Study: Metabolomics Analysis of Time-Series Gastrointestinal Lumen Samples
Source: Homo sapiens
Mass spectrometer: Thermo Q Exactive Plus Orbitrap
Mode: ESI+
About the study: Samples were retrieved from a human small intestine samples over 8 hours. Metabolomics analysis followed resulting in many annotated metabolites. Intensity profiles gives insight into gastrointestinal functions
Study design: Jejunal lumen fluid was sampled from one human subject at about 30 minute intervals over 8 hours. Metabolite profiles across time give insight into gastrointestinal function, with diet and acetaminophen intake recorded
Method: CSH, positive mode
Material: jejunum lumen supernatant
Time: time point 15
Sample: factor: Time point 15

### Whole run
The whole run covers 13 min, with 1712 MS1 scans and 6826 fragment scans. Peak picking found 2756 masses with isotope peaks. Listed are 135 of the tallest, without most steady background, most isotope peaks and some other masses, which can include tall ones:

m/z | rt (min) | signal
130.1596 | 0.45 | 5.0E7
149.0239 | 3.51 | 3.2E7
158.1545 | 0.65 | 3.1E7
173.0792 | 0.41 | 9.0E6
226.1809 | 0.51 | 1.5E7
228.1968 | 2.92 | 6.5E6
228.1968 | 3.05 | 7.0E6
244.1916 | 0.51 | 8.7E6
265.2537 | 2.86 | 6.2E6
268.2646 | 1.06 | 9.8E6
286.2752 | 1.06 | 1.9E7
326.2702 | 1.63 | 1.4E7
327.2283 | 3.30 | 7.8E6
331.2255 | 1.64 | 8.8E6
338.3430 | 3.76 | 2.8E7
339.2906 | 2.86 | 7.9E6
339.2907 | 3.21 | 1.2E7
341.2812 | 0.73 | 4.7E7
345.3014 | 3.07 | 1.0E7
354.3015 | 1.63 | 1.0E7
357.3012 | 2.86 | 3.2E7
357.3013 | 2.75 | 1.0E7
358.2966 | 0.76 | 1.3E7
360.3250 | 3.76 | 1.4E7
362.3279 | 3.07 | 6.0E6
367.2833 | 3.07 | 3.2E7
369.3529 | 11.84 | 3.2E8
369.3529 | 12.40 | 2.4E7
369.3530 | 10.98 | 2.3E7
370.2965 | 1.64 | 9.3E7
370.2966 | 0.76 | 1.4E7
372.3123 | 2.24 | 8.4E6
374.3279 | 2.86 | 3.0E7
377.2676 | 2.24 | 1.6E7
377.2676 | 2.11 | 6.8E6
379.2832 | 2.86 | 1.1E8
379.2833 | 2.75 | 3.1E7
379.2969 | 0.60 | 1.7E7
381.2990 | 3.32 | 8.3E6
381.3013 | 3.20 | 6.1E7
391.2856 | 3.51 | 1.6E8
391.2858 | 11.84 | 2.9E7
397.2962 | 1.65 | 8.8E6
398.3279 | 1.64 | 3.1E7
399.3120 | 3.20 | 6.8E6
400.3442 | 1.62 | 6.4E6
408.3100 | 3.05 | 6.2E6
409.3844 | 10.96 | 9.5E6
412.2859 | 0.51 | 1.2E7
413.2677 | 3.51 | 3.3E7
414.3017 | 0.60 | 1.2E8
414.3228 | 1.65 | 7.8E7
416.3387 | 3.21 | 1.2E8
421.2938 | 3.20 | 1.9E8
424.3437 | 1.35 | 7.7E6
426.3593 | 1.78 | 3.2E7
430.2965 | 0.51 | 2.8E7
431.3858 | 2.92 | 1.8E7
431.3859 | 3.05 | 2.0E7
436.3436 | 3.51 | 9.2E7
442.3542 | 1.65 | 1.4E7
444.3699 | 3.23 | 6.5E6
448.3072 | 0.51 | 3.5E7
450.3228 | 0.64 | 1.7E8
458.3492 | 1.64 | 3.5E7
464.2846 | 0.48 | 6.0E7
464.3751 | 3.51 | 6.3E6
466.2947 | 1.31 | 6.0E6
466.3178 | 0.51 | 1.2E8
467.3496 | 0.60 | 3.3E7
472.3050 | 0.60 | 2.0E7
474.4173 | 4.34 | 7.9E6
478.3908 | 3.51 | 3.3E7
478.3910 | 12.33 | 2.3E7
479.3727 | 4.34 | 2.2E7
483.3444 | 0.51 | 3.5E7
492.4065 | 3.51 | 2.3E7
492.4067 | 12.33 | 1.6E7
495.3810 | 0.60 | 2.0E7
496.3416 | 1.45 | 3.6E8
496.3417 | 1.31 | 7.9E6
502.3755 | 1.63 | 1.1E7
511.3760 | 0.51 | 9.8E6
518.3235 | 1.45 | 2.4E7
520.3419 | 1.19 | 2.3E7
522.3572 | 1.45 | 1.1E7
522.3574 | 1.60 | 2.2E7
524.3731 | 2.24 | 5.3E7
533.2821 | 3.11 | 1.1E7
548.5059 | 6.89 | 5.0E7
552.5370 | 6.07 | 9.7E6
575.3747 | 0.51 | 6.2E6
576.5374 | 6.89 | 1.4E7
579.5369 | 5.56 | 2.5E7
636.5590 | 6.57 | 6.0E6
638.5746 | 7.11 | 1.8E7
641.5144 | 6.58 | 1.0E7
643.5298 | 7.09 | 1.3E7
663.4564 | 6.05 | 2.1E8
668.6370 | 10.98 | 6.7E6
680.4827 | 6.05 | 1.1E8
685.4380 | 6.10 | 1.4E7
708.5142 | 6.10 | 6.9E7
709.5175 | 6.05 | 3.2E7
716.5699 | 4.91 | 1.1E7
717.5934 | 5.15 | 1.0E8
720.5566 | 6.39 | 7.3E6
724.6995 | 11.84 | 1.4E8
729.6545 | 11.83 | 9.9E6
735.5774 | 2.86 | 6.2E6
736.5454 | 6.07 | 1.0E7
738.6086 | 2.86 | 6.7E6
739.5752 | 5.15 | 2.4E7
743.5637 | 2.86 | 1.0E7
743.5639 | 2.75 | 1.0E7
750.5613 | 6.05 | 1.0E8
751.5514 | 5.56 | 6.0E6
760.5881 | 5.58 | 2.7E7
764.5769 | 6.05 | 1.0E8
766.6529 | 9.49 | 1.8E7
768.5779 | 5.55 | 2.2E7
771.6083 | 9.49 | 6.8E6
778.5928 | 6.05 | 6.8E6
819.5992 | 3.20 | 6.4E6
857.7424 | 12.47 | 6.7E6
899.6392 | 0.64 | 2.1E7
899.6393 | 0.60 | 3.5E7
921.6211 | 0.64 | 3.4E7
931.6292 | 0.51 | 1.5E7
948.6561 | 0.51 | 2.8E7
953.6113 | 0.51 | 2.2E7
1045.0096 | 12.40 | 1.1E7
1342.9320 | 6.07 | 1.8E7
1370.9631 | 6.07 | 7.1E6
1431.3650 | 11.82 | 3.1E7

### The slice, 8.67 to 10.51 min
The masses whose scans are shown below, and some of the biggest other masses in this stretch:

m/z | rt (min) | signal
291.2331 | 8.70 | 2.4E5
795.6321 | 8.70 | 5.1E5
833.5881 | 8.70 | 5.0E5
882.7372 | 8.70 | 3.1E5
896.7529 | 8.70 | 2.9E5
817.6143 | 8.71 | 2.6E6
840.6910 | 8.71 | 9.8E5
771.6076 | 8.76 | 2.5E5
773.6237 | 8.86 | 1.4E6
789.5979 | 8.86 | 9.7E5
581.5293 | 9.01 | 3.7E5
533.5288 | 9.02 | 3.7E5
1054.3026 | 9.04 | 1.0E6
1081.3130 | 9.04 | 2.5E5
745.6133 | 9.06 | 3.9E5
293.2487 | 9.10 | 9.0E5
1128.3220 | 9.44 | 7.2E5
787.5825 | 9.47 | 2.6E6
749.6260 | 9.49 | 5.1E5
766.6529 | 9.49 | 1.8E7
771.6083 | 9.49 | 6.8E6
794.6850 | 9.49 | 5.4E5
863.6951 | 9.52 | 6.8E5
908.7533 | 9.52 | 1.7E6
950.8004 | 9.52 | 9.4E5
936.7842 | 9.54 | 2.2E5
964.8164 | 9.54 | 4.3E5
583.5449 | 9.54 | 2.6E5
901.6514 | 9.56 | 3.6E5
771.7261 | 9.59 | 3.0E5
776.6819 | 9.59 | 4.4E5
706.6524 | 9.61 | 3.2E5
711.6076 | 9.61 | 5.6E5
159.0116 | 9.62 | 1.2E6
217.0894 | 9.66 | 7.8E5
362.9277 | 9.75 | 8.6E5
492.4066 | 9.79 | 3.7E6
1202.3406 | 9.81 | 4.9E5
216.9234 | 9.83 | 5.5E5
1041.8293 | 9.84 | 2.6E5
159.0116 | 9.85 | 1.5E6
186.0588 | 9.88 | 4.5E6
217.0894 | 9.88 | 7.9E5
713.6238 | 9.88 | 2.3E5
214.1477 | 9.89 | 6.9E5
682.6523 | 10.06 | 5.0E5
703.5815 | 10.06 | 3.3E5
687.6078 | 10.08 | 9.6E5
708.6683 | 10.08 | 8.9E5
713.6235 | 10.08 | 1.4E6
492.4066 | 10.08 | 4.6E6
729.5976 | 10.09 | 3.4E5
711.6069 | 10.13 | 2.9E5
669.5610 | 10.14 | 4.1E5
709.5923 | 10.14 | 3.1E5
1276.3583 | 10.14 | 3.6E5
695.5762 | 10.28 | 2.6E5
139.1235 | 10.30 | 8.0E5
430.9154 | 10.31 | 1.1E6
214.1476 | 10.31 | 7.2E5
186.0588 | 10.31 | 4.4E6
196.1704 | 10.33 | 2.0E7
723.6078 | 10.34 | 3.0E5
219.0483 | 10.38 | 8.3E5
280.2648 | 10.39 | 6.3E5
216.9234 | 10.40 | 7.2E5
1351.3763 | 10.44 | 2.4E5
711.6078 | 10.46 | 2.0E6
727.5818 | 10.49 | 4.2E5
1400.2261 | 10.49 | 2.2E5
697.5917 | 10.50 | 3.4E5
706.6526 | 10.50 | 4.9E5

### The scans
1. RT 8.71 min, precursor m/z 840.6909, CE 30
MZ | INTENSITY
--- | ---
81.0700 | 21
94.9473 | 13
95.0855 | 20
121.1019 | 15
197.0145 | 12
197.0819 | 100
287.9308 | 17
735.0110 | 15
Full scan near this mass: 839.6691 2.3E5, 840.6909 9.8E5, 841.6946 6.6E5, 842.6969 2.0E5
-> Fragments with one fitting formula: 121.1019 C9H13+, 95.0855 C7H11+, 81.0700 C6H9+.

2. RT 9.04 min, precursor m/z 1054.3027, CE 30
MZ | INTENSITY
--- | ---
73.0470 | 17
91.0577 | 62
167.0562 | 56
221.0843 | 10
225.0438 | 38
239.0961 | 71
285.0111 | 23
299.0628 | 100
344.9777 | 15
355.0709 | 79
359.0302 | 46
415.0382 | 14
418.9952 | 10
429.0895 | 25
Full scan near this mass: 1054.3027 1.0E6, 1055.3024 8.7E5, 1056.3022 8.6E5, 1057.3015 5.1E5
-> Likely siloxane background ion. Estimated probability 0.95.

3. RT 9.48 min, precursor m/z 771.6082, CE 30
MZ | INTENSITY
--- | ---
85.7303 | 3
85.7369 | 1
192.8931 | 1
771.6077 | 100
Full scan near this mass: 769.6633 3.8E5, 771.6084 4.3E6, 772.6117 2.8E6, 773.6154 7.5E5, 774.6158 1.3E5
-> Ion formula probably C53H80NaO2+. This ion alone may not settle the call.

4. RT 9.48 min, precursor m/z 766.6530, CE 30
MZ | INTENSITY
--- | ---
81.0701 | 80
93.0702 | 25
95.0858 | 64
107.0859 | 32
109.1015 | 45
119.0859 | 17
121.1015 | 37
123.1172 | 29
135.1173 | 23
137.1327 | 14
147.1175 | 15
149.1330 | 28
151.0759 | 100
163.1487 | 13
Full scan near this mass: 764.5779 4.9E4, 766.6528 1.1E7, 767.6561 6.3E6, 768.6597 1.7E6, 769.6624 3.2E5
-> Elutes with scan 3, and together they fit one molecule, C53H80O2, as [M+Na]+ there and [M+NH4]+ here. Tentatively Plastoquinone, CC(C)=CCCC(C)=CCCC(C)=CCCC(C)=CCCC(C)=CCCC(C)=CCCC(C)=CCCC(C)=CCCC(C)=CCC1=CC(=O)C(C)=C(C)C1=O (C53H80O2, [M+NH4]+). Estimated probability 0.67. Class: Prenol lipids.
Fragment ions:
163.1487: C12H19+
151.0759: C9H11O2+
149.1330: C11H17+
147.1175: C11H15+
137.1327: C10H17+
135.1173: C10H15+
123.1172: C9H15+
121.1015: C9H13+
119.0859: C9H11+
109.1015: C8H13+
107.0859: C8H11+
95.0858: C7H11+
93.0702: C7H9+
81.0701: C6H9+
Structure candidates for C53H80O2 [M+NH4]+, most likely first:
Plastoquinone, CC(C)=CCCC(C)=CCCC(C)=CCCC(C)=CCCC(C)=CCCC(C)=CCCC(C)=CCCC(C)=CCCC(C)=CCC1=CC(=O)C(C)=C(C)C1=O: 0.67
other: 0.33

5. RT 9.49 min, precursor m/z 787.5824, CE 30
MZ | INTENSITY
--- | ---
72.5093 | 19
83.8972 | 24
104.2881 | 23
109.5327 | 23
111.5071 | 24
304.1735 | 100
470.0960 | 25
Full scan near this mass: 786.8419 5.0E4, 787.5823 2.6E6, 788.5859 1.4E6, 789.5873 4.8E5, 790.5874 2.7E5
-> Comes out with scan 4, and together they fit one molecule, C53H80O2, as [M+NH4]+ there and [M+K]+ here. That would make the ion C53H80KO2+.

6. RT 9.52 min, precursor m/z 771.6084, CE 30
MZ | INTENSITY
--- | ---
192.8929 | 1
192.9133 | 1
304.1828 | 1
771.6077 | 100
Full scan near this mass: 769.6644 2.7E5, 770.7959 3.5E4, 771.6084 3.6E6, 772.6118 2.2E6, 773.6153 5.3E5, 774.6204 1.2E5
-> Appears at about the same time as scan 4, and together they fit one molecule, C53H80O2, as [M+NH4]+ there and [M+Na]+ here. The ion is then C53H80NaO2+.

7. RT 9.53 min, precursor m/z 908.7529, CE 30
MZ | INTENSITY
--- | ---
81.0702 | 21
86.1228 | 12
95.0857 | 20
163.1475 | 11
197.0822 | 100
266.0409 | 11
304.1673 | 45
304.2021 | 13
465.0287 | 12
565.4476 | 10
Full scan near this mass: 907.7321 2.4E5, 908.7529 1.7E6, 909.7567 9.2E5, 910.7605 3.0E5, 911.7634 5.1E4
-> Fragments with one fitting formula: 95.0857 C7H11+, 81.0702 C6H9+.

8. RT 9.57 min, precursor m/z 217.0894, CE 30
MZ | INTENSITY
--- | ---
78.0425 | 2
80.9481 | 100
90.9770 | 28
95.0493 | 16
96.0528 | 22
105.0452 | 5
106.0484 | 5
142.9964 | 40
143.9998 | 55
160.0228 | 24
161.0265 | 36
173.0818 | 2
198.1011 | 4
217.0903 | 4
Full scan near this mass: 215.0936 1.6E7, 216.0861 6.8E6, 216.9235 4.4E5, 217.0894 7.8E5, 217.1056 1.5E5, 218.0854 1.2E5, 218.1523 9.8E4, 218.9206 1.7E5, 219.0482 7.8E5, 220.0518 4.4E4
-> Losses from the precursor: C4H8 to 161.0265. Fragments with one fitting formula: 95.0493 C6H7O+.

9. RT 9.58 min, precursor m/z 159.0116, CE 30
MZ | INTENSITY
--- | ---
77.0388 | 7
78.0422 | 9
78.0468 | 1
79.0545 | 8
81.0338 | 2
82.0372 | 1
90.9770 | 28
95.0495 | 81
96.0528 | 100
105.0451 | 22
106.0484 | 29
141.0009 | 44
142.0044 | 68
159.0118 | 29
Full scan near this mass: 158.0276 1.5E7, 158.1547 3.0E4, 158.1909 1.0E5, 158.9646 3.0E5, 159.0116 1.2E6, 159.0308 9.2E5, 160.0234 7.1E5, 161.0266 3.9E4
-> Composition C6H7O3S+; not identified further. Some main peaks are unassigned, so the spectrum may be mixed. The spectrum may be mixed.

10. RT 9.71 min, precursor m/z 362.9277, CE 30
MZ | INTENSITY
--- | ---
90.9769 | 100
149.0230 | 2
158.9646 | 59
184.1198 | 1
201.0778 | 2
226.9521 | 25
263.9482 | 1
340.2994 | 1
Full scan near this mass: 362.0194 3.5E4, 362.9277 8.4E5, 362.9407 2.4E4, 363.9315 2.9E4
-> Likely salt cluster ion. Estimated probability 0.80.

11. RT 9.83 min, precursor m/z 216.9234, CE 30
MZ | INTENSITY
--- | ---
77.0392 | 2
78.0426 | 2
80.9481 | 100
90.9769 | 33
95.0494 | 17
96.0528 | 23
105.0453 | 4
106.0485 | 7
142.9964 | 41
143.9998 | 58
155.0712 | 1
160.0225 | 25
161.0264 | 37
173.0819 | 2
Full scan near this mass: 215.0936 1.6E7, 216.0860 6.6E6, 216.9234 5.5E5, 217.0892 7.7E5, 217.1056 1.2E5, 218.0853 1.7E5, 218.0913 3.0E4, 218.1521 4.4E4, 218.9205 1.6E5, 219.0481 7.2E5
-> Reads as salt cluster ion (C2O2ClF3Na3+). Estimated probability 0.97. The spectrum may be mixed.

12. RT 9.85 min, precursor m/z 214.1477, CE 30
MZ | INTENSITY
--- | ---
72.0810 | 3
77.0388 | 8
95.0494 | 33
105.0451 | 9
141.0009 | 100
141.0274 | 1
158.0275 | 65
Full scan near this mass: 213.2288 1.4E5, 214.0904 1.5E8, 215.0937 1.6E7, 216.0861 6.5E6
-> Unassigned. The spectrum may be mixed.

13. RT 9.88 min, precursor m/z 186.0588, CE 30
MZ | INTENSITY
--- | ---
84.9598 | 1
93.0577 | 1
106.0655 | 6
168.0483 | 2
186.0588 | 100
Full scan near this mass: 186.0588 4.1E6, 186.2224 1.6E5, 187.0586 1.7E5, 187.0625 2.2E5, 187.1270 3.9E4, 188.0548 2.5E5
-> Ion formula probably C8H12NO2S+. The call may need more than this one scan. Estimated probability 0.77.
Fragment ions:
186.0588: precursor
168.0483: C8H10NOS+ (loss of H2O)
106.0655: C7H8N+ (loss of CH4O2S)
93.0577: C6H7N+•

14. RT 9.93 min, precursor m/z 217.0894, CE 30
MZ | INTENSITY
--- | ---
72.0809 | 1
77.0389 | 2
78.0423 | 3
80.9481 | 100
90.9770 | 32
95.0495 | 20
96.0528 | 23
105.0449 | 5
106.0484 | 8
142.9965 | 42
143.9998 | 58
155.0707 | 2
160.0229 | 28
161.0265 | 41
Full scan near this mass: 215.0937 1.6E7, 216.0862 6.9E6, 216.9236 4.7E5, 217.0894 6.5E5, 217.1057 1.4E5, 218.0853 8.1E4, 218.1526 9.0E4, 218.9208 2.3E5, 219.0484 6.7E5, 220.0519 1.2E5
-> Losses from the precursor: C4H8 to 161.0265. Fragments with one fitting formula: 95.0495 C6H7O+.

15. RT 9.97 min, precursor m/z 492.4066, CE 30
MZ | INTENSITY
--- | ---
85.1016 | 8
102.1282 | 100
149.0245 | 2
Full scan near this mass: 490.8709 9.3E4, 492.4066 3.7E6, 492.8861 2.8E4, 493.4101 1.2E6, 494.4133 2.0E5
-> Ion formula probably C30H54NO4+. Estimated probability 0.81.
Fragment ions:
85.1016: C6H13+

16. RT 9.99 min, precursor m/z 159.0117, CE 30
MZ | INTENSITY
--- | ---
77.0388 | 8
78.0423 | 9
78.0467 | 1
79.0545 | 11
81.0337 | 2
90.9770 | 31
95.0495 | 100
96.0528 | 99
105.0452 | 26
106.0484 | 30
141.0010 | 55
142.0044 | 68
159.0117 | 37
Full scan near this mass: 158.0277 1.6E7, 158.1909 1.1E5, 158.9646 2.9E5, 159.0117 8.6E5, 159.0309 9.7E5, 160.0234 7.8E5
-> C6H6O3S, seen as [M+H]+; assigned to Benzenesulfonic acid, O=S(=O)(O)c1ccccc1. Some main peaks are unassigned, so the spectrum may be mixed. The spectrum may be mixed.

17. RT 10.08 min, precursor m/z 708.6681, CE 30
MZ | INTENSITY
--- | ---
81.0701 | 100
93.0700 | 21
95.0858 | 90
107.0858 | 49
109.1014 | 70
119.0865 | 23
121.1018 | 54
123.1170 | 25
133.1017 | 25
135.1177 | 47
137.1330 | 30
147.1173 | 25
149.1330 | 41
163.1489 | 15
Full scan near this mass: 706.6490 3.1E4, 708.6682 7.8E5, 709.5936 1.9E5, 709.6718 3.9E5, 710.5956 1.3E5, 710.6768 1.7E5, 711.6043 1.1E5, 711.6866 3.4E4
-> Ion C48H86NO2+, likely [M+NH4]+ of C48H82O2; structure open. Estimated probability 0.81.
Fragment ions:
163.1489: C12H19+
149.1330: C11H17+
147.1173: C11H15+
137.1330: C10H17+
135.1177: C10H15+
133.1017: C10H13+
123.1170: C9H15+
121.1018: C9H13+
119.0865: C9H11+
109.1014: C8H13+
107.0858: C8H11+
95.0858: C7H11+
93.0700: C7H9+
81.0701: C6H9+

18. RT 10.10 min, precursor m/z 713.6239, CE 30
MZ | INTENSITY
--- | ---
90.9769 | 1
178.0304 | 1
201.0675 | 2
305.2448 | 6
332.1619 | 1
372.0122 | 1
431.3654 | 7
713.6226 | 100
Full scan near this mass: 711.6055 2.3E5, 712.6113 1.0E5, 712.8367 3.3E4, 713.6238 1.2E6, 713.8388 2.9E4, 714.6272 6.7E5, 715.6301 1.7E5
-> Elutes with scan 17, and together they fit one molecule, C48H82O2, as [M+NH4]+ there and [M+Na]+ here. So this ion is probably C48H82NaO2+.

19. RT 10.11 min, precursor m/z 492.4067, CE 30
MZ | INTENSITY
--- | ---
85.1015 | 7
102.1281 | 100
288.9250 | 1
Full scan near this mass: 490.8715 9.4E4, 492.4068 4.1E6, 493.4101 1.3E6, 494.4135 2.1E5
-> Ion formula probably C30H54NO4+. Estimated probability 0.64.
Fragment ions:
102.1281: C6H16N+
85.1015: C6H13+

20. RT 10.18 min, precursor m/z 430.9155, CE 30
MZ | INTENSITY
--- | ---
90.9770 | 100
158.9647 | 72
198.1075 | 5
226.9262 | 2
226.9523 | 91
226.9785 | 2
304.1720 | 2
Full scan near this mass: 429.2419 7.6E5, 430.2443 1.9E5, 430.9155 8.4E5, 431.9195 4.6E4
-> Likely salt cluster ion. Estimated probability 0.84.

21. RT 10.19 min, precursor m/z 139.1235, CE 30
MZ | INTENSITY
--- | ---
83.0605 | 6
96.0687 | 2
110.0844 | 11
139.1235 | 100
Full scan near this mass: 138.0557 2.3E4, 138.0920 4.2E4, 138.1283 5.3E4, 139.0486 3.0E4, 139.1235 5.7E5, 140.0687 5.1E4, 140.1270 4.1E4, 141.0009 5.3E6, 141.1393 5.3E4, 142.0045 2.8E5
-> Composition C8H15N2+; not identified further. Estimated probability 1.00.
Fragment ions:
139.1235: precursor
83.0605: C4H7N2+ (loss of C4H8)
Structure candidates, most likely first:
C4mim, CCCCn1cc[n+](C)c1 as [M]+: 0.20
5-butan-2-yl-2-methyl-1H-imidazole, CCC(C)c1cnc(C)[nH]1 as [M+H]+: 0.09
5-butan-2-yl-1-methylimidazole, CCC(C)c1cncn1C as [M+H]+: 0.05
other: 0.66

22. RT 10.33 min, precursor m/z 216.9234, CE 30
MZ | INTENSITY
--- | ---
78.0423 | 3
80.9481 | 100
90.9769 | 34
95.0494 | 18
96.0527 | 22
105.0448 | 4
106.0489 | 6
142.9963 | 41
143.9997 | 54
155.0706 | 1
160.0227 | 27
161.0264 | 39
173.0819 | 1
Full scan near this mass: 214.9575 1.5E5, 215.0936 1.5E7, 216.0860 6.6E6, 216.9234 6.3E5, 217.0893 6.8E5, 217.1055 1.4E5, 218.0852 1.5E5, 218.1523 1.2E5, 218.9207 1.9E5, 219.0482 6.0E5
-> Reads as salt cluster ion (C2O2ClF3Na3+). Estimated probability 0.97. The spectrum may be mixed.

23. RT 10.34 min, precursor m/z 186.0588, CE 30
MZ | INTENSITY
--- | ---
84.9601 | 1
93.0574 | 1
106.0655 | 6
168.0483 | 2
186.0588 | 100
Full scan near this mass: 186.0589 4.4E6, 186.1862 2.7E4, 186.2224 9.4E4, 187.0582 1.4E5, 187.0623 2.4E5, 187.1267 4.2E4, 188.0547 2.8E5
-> Ion formula probably C8H12NO2S+. The call may need more than this one scan. Estimated probability 0.78.
Fragment ions:
186.0588: precursor
168.0483: C8H10NOS+ (loss of H2O)
106.0655: C7H8N+ (loss of CH4O2S)
93.0574: C6H7N+•

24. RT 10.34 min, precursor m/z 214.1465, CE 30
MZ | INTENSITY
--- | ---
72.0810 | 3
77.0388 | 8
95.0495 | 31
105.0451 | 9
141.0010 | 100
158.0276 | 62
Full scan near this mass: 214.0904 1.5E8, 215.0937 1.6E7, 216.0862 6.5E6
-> No confident match or formula. The spectrum may be mixed.

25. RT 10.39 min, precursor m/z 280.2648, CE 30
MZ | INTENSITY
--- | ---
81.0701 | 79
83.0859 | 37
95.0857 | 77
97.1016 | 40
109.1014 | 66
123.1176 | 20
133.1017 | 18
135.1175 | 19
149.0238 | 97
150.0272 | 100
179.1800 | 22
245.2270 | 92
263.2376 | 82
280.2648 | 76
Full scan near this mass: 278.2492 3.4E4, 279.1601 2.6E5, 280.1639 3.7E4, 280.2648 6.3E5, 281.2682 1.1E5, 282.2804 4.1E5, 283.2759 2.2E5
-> Composition C18H34NO+; not identified further. Estimated probability 0.97.
Fragment ions:
280.2648: precursor
263.2376: C18H31O+ (loss of NH3)
245.2270: C18H29+ (loss of H2O + NH3)
179.1800: C13H23+
135.1175: C10H15+
133.1017: C10H13+
123.1176: C9H15+
109.1014: C8H13+
97.1016: C7H13+
95.0857: C7H11+
83.0859: C6H11+
81.0701: C6H9+

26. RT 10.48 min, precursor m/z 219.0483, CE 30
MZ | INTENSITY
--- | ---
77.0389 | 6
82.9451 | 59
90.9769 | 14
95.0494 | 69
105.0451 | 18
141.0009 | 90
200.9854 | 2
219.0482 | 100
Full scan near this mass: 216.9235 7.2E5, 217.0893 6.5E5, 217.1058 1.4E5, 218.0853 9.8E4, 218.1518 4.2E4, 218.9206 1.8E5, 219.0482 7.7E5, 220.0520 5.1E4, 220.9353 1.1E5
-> C12H10O2S, seen as [M+H]+; assigned to Diphenylsulfone, O=S(=O)(c1ccccc1)c1ccccc1. Estimated probability 0.91. Class: Benzene and substituted derivatives.
Fragment ions:
219.0482: precursor
141.0009: C6H5O2S+ (loss of C6H6)
95.0494: C6H7O+
77.0389: C6H5+ phenyl
Structure candidates for C12H10O2S [M+H]+, most likely first:
Diphenylsulfone, O=S(=O)(c1ccccc1)c1ccccc1: 0.91
other: 0.09

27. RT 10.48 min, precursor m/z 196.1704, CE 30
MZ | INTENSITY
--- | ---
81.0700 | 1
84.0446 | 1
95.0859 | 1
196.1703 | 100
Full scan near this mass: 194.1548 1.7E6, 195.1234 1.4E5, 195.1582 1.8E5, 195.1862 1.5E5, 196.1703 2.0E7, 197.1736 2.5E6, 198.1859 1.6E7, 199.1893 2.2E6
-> Composition C12H22NO+; not identified further. Estimated probability 1.00.
Fragment ions:
196.1703: precursor
95.0859: C7H11+
84.0446: C4H6NO+
81.0700: C6H9+

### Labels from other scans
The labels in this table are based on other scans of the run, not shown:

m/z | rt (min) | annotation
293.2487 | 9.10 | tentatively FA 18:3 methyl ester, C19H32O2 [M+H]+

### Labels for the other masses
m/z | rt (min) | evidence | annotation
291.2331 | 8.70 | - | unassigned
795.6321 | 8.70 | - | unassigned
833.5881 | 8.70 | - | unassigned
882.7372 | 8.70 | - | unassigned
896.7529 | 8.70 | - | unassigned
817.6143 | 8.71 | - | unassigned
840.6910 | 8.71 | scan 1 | unassigned
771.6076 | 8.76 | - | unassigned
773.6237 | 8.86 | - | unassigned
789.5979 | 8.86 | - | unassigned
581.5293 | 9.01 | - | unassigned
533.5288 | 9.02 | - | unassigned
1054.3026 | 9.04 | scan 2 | probably a siloxane background ion
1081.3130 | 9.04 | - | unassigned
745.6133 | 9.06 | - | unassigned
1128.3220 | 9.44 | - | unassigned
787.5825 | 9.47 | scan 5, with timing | probably [M+K]+ of the molecule that gives 766.6529 (tentatively Plastoquinone)
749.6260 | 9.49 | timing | probably [M+H]+ of the molecule that gives 766.6529 (tentatively Plastoquinone)
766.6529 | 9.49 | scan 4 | tentatively Plastoquinone, C53H80O2 [M+NH4]+
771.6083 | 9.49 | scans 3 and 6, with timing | probably [M+Na]+ of the molecule that gives 766.6529 (tentatively Plastoquinone)
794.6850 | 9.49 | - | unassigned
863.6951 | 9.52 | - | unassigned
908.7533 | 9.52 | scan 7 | unassigned
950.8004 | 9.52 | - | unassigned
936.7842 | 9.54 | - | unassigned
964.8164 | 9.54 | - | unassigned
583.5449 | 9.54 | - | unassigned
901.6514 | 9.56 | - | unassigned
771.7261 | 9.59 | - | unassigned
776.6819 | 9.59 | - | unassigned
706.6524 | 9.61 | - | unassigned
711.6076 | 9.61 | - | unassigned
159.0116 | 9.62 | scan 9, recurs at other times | probably C6H7O3S+ (the spectrum may be mixed) (perhaps background, or a peak's tail)
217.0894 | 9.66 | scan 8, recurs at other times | unassigned (perhaps background, or a peak's tail)
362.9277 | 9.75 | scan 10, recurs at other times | probably a salt cluster ion (perhaps background, or a peak's tail)
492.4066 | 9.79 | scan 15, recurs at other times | tentatively C30H54NO4+ (perhaps background, or a peak's tail)
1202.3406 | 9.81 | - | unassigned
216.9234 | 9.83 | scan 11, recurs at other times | probably a salt cluster ion (perhaps background, or a peak's tail)
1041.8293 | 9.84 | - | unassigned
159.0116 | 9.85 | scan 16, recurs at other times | likely Benzenesulfonic acid, C6H6O3S [M+H]+ (the spectrum may be mixed), usually a lab contaminant (perhaps background, or a peak's tail)
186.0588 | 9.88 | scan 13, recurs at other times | tentatively C8H12NO2S+ (perhaps background, or a peak's tail)
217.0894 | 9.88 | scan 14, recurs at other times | unassigned (perhaps background, or a peak's tail)
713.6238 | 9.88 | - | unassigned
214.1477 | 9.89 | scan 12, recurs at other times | unassigned (perhaps background, or a peak's tail)
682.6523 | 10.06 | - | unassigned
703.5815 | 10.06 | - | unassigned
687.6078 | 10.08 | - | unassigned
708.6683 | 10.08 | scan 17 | probably C48H82O2 [M+NH4]+
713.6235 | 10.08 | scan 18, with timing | probably [M+Na]+ of the molecule that gives 708.6683 (C48H82O2)
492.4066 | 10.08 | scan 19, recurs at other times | tentatively C30H54NO4+ (perhaps background, or a peak's tail)
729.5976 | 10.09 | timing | probably [M+K]+ of the molecule that gives 708.6683 (C48H82O2)
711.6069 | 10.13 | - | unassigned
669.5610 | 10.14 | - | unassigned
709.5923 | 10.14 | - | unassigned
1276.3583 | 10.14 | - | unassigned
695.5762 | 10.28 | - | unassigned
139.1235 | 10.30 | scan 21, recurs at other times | C8H15N2+ (perhaps background, or a peak's tail)
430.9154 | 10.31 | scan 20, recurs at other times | probably a salt cluster ion (perhaps background, or a peak's tail)
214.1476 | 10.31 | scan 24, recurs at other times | unassigned (perhaps background, or a peak's tail)
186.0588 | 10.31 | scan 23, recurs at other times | tentatively C8H12NO2S+ (perhaps background, or a peak's tail)
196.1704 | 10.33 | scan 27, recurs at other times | C12H22NO+ (perhaps background, or a peak's tail)
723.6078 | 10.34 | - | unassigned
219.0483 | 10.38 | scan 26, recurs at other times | Diphenylsulfone, C12H10O2S [M+H]+, usually a lab contaminant (perhaps background, or a peak's tail)
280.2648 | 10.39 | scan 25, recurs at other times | C18H34NO+ (perhaps background, or a peak's tail)
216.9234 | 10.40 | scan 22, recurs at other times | probably a salt cluster ion (perhaps background, or a peak's tail)
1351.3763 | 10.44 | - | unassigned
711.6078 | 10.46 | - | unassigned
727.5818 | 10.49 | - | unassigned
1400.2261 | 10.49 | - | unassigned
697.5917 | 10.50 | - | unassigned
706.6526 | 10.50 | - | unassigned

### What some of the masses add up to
- At 9.49 min, 4 masses probably come from one molecule, tentatively Plastoquinone (C53H80O2): 766.6529 [M+NH4]+, 749.6260 [M+H]+, 771.6083 [M+Na]+ and 787.5825 [M+K]+.
- At 10.08 min, 3 masses probably come from one molecule, C48H82O2: 708.6683 [M+NH4]+, 713.6235 [M+Na]+ and 729.5976 [M+K]+.